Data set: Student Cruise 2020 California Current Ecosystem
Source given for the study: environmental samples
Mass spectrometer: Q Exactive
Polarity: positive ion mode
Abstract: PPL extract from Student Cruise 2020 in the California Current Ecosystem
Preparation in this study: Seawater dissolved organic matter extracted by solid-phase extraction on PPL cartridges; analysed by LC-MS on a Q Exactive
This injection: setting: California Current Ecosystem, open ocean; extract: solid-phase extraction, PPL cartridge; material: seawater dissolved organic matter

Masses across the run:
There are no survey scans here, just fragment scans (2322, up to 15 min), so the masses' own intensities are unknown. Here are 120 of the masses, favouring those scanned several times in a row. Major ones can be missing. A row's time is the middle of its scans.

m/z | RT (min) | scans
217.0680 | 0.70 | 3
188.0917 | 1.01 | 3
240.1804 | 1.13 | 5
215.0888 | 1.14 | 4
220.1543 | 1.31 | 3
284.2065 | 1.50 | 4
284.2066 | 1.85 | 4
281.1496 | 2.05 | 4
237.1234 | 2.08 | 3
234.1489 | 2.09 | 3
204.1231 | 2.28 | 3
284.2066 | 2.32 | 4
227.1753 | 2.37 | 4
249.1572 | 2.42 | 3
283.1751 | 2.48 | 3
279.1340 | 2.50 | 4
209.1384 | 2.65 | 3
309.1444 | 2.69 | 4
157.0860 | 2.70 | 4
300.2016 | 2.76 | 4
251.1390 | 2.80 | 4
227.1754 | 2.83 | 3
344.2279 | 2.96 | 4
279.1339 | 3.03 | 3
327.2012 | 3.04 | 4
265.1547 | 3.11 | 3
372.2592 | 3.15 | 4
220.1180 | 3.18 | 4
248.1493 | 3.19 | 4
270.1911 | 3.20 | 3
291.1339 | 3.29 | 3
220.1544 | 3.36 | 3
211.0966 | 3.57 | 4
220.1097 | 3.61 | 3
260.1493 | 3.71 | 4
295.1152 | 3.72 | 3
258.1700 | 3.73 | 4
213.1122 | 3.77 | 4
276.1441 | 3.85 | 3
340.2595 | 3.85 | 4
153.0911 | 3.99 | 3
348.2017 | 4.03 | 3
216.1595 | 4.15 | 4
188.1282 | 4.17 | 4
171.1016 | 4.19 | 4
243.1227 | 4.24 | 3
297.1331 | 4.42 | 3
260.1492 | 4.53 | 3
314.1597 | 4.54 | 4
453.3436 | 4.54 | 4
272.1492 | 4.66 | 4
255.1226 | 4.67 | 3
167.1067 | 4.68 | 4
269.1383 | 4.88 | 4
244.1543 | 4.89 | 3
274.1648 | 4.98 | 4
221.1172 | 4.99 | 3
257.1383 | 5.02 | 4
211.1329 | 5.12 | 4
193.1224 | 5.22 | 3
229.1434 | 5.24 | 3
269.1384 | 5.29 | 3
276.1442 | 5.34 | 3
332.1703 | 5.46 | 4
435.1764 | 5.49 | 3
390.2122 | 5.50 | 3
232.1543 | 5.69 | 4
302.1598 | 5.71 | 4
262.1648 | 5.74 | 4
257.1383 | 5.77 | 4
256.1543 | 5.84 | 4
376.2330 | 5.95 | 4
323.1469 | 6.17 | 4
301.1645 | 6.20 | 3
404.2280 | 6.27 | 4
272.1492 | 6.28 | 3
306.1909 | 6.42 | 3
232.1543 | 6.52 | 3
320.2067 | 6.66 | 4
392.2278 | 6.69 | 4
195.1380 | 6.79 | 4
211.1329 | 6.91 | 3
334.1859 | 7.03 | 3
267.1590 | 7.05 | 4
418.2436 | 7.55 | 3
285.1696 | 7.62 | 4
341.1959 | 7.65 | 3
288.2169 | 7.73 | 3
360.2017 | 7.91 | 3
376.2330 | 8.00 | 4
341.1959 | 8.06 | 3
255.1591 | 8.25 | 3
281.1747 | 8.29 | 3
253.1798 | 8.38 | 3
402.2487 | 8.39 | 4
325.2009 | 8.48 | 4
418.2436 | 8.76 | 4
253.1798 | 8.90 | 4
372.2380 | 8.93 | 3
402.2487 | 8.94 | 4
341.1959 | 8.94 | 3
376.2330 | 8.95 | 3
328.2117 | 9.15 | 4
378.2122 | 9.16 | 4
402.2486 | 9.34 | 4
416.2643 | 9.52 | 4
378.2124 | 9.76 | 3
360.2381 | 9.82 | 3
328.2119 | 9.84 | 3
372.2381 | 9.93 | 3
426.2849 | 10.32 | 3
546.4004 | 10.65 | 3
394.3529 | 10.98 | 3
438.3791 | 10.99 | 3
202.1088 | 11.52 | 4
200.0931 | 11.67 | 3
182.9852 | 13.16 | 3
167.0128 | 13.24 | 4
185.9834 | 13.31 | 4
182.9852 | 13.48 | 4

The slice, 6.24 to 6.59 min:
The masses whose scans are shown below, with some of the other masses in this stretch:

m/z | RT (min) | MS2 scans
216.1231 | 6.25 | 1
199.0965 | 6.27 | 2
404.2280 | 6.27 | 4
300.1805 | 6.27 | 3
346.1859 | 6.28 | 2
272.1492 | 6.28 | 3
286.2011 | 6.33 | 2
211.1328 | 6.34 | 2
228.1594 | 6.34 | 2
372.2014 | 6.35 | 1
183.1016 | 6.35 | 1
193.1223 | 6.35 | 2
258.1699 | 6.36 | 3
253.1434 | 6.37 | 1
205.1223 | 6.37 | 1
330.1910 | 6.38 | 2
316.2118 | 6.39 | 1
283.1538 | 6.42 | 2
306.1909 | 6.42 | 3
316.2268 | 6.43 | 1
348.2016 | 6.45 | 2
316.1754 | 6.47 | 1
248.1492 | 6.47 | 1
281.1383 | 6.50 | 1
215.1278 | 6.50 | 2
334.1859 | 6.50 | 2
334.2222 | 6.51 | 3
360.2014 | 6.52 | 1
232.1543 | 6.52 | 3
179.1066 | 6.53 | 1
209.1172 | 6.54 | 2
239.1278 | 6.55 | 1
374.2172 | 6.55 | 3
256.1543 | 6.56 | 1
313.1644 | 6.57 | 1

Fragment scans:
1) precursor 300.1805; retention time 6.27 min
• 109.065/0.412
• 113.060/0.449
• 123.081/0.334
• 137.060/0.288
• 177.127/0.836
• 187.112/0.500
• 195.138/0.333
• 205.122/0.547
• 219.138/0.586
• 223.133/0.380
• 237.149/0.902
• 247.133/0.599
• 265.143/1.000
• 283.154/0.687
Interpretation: Fragment formulas: 247.133 C15H19O3+, 237.149 C14H21O3+, 219.138 C14H19O2+, 177.127 C12H17O+. Likely formula C15H22O5 ([M+NH4]+, ion C15H26NO5+).
Ranked candidates for C15H22O5 [M+NH4]+: artemisinin, CC1CCC2C(C)C(=O)OC3OC4(C)CCC1C32OO4: 0.06 | 3,4-dimethyl-5-carboxyethyl-2-furanhexanoic acid, Cc1c(CCCCCC(=O)O)oc(CCC(=O)O)c1C: 0.04 | other: 0.90

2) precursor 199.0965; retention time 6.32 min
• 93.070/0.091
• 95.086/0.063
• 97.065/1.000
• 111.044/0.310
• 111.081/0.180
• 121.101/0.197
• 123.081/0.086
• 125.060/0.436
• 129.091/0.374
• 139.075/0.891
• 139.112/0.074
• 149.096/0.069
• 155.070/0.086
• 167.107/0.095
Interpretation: Fragment formulas: 139.075 C8H11O2+, 129.091 C7H13O2+, 125.060 C7H9O2+, 111.081 C7H11O+, 111.044 C6H7O2+, 97.065 C6H9O+. Composition C10H15O4+; not identified further.

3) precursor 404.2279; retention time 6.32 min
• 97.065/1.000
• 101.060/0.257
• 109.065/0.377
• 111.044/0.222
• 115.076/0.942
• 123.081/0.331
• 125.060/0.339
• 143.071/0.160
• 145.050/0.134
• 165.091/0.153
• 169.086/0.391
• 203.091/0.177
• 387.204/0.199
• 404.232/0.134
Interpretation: Fragment formulas: 169.086 C9H13O3+, 115.076 C6H11O2+, 109.065 C7H9O+, 97.065 C6H9O+. Likely formula C19H30O8 ([M+NH4]+, ion C19H34NO8+).

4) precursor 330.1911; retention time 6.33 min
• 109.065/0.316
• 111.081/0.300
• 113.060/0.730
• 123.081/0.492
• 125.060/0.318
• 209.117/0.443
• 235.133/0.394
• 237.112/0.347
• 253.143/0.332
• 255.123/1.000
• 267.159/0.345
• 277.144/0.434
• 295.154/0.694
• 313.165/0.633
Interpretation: Fragments: 277.144 C16H21O4+, 255.123 C13H19O5+, 209.117 C12H17O3+, 113.060 C6H9O2+. Likely formula C16H24O6 ([M+NH4]+, ion C16H28NO6+).

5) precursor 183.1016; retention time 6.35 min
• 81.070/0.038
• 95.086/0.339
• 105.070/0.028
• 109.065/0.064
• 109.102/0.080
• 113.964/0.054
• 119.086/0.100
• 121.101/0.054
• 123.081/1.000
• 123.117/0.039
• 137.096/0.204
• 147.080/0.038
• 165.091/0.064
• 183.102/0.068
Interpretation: Peaks explained: 119.086 C9H11+, 95.086 C7H11+. Composition C10H15O3+; not identified further.

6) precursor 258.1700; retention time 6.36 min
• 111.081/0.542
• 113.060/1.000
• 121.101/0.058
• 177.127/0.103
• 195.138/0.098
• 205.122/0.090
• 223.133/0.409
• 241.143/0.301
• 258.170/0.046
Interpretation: Assigned product ions: 223.133 C13H19O3+, 177.127 C12H17O+, 113.060 C6H9O2+, 111.081 C7H11O+. Likely formula C13H20O4 ([M+NH4]+, ion C13H24NO4+). Likely class: Lactones.

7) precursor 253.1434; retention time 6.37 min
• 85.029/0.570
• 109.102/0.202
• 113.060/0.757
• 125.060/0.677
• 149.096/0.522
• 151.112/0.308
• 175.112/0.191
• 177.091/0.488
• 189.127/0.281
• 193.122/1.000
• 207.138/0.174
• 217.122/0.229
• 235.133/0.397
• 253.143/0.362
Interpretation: Fragment formulas: 193.122 C12H17O2+, 113.060 C6H9O2+. Composition C14H21O4+; not identified further.

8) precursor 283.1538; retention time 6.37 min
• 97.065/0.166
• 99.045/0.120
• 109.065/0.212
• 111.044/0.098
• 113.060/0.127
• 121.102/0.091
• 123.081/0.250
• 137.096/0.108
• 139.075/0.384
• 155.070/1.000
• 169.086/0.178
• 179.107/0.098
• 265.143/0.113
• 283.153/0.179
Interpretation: Assigned product ions: 169.086 C9H13O3+, 155.070 C8H11O3+, 139.075 C8H11O2+, 109.065 C7H9O+. Likely formula C15H22O5 ([M+H]+, ion C15H23O5+).
Ranked candidates for C15H22O5 [M+H]+: artemisinin, CC1CCC2C(C)C(=O)OC3OC4(C)CCC1C32OO4: 0.35 | CC1CCC2CC(=O)OC3(C)OC4(C)CCC1C23OO4: 0.11 | CC1CCC2C(C)C(=O)OC3OC4CC1C32OC4(C)O: 0.10 | other: 0.44

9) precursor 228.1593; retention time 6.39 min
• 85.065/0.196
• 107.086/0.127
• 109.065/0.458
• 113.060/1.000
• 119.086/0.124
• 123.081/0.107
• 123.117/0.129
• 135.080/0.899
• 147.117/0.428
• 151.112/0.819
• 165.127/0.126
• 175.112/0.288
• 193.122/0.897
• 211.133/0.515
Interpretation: Fragments: 135.080 C9H11O+, 113.060 C6H9O2+. Likely formula C12H18O3 ([M+NH4]+, ion C12H22NO3+).

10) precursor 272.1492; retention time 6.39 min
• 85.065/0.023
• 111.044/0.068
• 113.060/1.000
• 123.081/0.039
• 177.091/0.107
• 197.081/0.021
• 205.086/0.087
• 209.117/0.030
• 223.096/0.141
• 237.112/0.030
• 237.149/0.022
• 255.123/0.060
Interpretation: Peaks explained: 223.096 C12H15O4+, 205.086 C12H13O3+, 177.091 C11H13O2+, 113.060 C6H9O2+. Likely formula C13H18O5 ([M+NH4]+, ion C13H22NO5+).

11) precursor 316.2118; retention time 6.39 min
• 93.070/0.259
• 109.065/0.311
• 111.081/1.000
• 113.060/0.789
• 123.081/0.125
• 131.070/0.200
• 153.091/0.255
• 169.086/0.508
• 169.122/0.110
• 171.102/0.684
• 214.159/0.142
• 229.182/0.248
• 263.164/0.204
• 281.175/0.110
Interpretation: Assigned product ions: 171.102 C9H15O3+, 169.086 C9H13O3+, 113.060 C6H9O2+, 111.081 C7H11O+, 109.065 C7H9O+, 93.070 C7H9+. Likely formula C16H26O5 ([M+NH4]+, ion C16H30NO5+).

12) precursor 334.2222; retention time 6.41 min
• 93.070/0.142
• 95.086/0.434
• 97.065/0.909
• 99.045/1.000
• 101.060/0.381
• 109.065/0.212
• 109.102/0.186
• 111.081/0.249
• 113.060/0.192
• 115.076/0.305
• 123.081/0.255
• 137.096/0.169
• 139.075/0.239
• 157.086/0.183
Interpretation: Assigned product ions: 101.060 C5H9O2+, 99.045 C5H7O2+, 97.065 C6H9O+, 95.086 C7H11+. Likely formula C16H28O6 ([M+NH4]+, ion C16H32NO6+).

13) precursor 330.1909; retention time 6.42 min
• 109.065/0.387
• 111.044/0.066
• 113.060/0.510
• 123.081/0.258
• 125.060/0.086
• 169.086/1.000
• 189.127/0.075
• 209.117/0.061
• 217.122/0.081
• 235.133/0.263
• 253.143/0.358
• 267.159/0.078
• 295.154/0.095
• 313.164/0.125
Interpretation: Assigned product ions: 169.086 C9H13O3+, 113.060 C6H9O2+, 109.065 C7H9O+. Likely formula C16H24O6 ([M+NH4]+, ion C16H28NO6+).

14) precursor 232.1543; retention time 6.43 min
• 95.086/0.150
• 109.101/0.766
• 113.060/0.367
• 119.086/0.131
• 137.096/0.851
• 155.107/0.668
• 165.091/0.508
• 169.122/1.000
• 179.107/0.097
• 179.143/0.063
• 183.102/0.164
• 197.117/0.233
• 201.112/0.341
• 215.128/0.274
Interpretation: Likely formula C11H18O4 ([M+NH4]+, ion C11H22NO4+).

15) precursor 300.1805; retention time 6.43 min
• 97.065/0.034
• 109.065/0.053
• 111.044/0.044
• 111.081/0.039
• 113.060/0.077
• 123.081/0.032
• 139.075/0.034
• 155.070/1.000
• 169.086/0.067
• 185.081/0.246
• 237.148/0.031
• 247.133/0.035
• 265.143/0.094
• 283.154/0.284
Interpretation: Fragment formulas: 185.081 C9H13O4+, 155.070 C8H11O3+. Likely formula C15H22O5 ([M+NH4]+, ion C15H26NO5+).

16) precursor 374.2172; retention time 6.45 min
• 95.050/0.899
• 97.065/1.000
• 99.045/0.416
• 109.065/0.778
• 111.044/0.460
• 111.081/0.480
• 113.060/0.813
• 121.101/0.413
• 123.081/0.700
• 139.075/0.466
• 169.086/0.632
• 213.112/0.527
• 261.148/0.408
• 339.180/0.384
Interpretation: Peaks explained: 97.065 C6H9O+, 95.050 C6H7O+. Composition C18H32NO7+; not identified further.

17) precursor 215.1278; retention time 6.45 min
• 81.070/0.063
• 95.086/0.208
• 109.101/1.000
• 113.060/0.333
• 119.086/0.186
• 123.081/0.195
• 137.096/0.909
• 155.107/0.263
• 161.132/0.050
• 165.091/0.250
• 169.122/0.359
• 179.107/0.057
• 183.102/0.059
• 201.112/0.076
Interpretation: Elutes with scan 14, and together they fit one molecule, C11H18O4, as [M+NH4]+ there and [M+H]+ here. That would make the ion C11H19O4+.

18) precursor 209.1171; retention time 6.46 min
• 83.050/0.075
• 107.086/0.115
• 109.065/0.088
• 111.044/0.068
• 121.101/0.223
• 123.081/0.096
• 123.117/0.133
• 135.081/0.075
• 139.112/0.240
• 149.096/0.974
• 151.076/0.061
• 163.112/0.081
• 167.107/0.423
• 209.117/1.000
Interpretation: Fragments: 167.107 C10H15O2+, 149.096 C10H13O+, 139.112 C9H15O+, 123.117 C9H15+. Composition C12H17O3+; not identified further.

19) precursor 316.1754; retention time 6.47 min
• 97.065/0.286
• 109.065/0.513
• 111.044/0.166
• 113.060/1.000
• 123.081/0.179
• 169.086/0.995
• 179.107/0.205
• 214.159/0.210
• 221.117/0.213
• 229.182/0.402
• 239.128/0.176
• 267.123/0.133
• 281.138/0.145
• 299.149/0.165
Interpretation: Assigned product ions: 169.086 C9H13O3+, 113.060 C6H9O2+. Likely formula C15H22O6 ([M+NH4]+, ion C15H26NO6+).

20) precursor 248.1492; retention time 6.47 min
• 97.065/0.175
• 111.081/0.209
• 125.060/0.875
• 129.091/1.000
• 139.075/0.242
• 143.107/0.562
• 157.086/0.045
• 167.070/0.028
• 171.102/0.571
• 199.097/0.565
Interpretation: Fragments: 171.102 C9H15O3+, 129.091 C7H13O2+, 125.060 C7H9O2+. Likely formula C11H18O5 ([M+NH4]+, ion C11H22NO5+).

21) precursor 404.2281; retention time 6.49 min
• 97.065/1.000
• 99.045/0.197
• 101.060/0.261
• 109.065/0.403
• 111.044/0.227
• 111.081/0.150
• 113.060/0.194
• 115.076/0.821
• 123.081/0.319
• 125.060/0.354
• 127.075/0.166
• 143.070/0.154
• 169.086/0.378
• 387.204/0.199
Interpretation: Peaks explained: 169.086 C9H13O3+, 115.076 C6H11O2+, 109.065 C7H9O+, 97.065 C6H9O+. Likely formula C19H30O8 ([M+NH4]+, ion C19H34NO8+).

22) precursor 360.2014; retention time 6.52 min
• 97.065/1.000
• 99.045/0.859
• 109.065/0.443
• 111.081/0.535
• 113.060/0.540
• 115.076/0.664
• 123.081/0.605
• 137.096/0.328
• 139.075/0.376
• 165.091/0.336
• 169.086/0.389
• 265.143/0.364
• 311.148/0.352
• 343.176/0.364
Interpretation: Fragment formulas: 115.076 C6H11O2+, 113.060 C6H9O2+, 111.081 C7H11O+, 109.065 C7H9O+, 99.045 C5H7O2+, 97.065 C6H9O+. Likely formula C17H26O7 ([M+NH4]+, ion C17H30NO7+).

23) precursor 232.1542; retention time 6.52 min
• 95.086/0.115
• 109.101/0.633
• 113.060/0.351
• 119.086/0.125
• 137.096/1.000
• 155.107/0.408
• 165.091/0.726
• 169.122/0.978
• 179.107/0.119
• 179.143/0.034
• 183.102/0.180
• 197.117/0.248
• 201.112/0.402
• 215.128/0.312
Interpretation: Likely formula C11H18O4 ([M+NH4]+, ion C11H22NO4+).

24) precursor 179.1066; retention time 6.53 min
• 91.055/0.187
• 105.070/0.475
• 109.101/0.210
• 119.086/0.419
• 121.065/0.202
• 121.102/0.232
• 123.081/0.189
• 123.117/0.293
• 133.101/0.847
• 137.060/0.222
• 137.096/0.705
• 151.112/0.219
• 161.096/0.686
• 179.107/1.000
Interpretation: Fragments: 161.096 C11H13O+, 133.101 C10H13+, 105.070 C8H9+. Composition C11H15O2+; not identified further.

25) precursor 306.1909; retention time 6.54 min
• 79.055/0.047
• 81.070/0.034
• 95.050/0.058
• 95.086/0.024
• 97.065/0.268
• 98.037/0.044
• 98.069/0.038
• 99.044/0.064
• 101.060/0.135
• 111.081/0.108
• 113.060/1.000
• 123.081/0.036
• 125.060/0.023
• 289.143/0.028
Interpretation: Fragment formulas: 113.060 C6H9O2+, 111.081 C7H11O+, 101.060 C5H9O2+, 99.044 C5H7O2+, 97.065 C6H9O+, 95.050 C6H7O+. Likely formula C14H24O6 ([M+NH4]+, ion C14H28NO6+).

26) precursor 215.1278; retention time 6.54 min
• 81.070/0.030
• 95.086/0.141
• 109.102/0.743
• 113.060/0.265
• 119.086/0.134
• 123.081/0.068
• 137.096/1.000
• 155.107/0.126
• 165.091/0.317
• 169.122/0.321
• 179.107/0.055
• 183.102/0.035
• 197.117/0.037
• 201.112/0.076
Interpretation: Appears at about the same time as scan 14, and together they fit one molecule, C11H18O4, as [M+NH4]+ there and [M+H]+ here. The ion is then C11H19O4+.

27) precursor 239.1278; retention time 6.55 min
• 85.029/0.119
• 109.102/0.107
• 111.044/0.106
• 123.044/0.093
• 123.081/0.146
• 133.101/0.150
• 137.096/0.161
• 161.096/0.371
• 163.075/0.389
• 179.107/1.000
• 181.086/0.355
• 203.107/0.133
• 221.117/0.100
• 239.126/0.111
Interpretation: Peaks explained: 181.086 C10H13O3+, 179.107 C11H15O2+, 163.075 C10H11O2+, 161.096 C11H13O+. Composition C13H19O4+; not identified further.

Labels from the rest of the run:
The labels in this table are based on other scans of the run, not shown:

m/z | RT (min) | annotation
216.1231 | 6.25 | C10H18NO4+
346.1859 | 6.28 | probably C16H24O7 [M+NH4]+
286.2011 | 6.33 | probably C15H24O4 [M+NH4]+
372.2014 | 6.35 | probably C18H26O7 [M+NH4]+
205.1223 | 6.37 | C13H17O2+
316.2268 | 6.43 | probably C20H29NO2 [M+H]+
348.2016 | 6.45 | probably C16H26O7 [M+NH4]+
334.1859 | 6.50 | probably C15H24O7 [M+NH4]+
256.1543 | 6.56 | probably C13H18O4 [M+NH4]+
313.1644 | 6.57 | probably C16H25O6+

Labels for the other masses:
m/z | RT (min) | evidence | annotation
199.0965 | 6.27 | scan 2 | C10H15O4+
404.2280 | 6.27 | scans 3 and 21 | probably C19H30O8 [M+NH4]+
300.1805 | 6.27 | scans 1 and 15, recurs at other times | probably C15H22O5 [M+NH4]+ (perhaps background, or a peak's tail)
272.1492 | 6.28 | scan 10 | probably C13H18O5 [M+NH4]+
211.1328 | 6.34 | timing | probably [M+H]+ of the molecule that gives 228.1594 (C12H18O3)
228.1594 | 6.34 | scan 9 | probably C12H18O3 [M+NH4]+
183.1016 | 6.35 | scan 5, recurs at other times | C10H15O3+ (perhaps background, or a peak's tail)
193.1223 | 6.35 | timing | probably [M+H-H2O]+ of the molecule that gives 228.1594 (C12H18O3)
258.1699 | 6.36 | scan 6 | probably C13H20O4 [M+NH4]+
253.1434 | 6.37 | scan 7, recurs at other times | C14H21O4+ (perhaps background, or a peak's tail)
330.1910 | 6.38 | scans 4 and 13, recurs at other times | probably C16H24O6 [M+NH4]+ (perhaps background, or a peak's tail)
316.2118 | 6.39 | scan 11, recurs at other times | probably C16H26O5 [M+NH4]+ (perhaps background, or a peak's tail)
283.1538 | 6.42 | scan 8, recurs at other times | probably C15H22O5 [M+H]+ (perhaps background, or a peak's tail)
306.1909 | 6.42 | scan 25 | probably C14H24O6 [M+NH4]+
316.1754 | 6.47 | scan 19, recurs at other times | probably C15H22O6 [M+NH4]+ (perhaps background, or a peak's tail)
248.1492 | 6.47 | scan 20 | probably C11H18O5 [M+NH4]+
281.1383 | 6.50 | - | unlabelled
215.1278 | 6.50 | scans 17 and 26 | probably C11H18O4 [M+H]+
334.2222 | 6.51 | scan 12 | probably C16H28O6 [M+NH4]+
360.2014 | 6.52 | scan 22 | probably C17H26O7 [M+NH4]+
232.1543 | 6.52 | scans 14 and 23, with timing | probably [M+NH4]+ of the molecule that gives 215.1278 (C11H18O4)
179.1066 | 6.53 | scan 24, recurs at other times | C11H15O2+ (perhaps background, or a peak's tail)
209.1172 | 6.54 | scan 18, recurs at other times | C12H17O3+ (perhaps background, or a peak's tail)
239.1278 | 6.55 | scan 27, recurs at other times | C13H19O4+ (perhaps background, or a peak's tail)
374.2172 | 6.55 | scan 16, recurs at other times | C18H32NO7+ (perhaps background, or a peak's tail)

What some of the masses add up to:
- At 6.34 min, 3 masses probably come from one molecule, C12H18O3: 228.1594 [M+NH4]+, 211.1328 [M+H]+ and 193.1223 [M+H-H2O]+.
- At 6.50 min, 2 masses probably come from one molecule, C11H18O4: 215.1278 [M+H]+ and 232.1543 [M+NH4]+.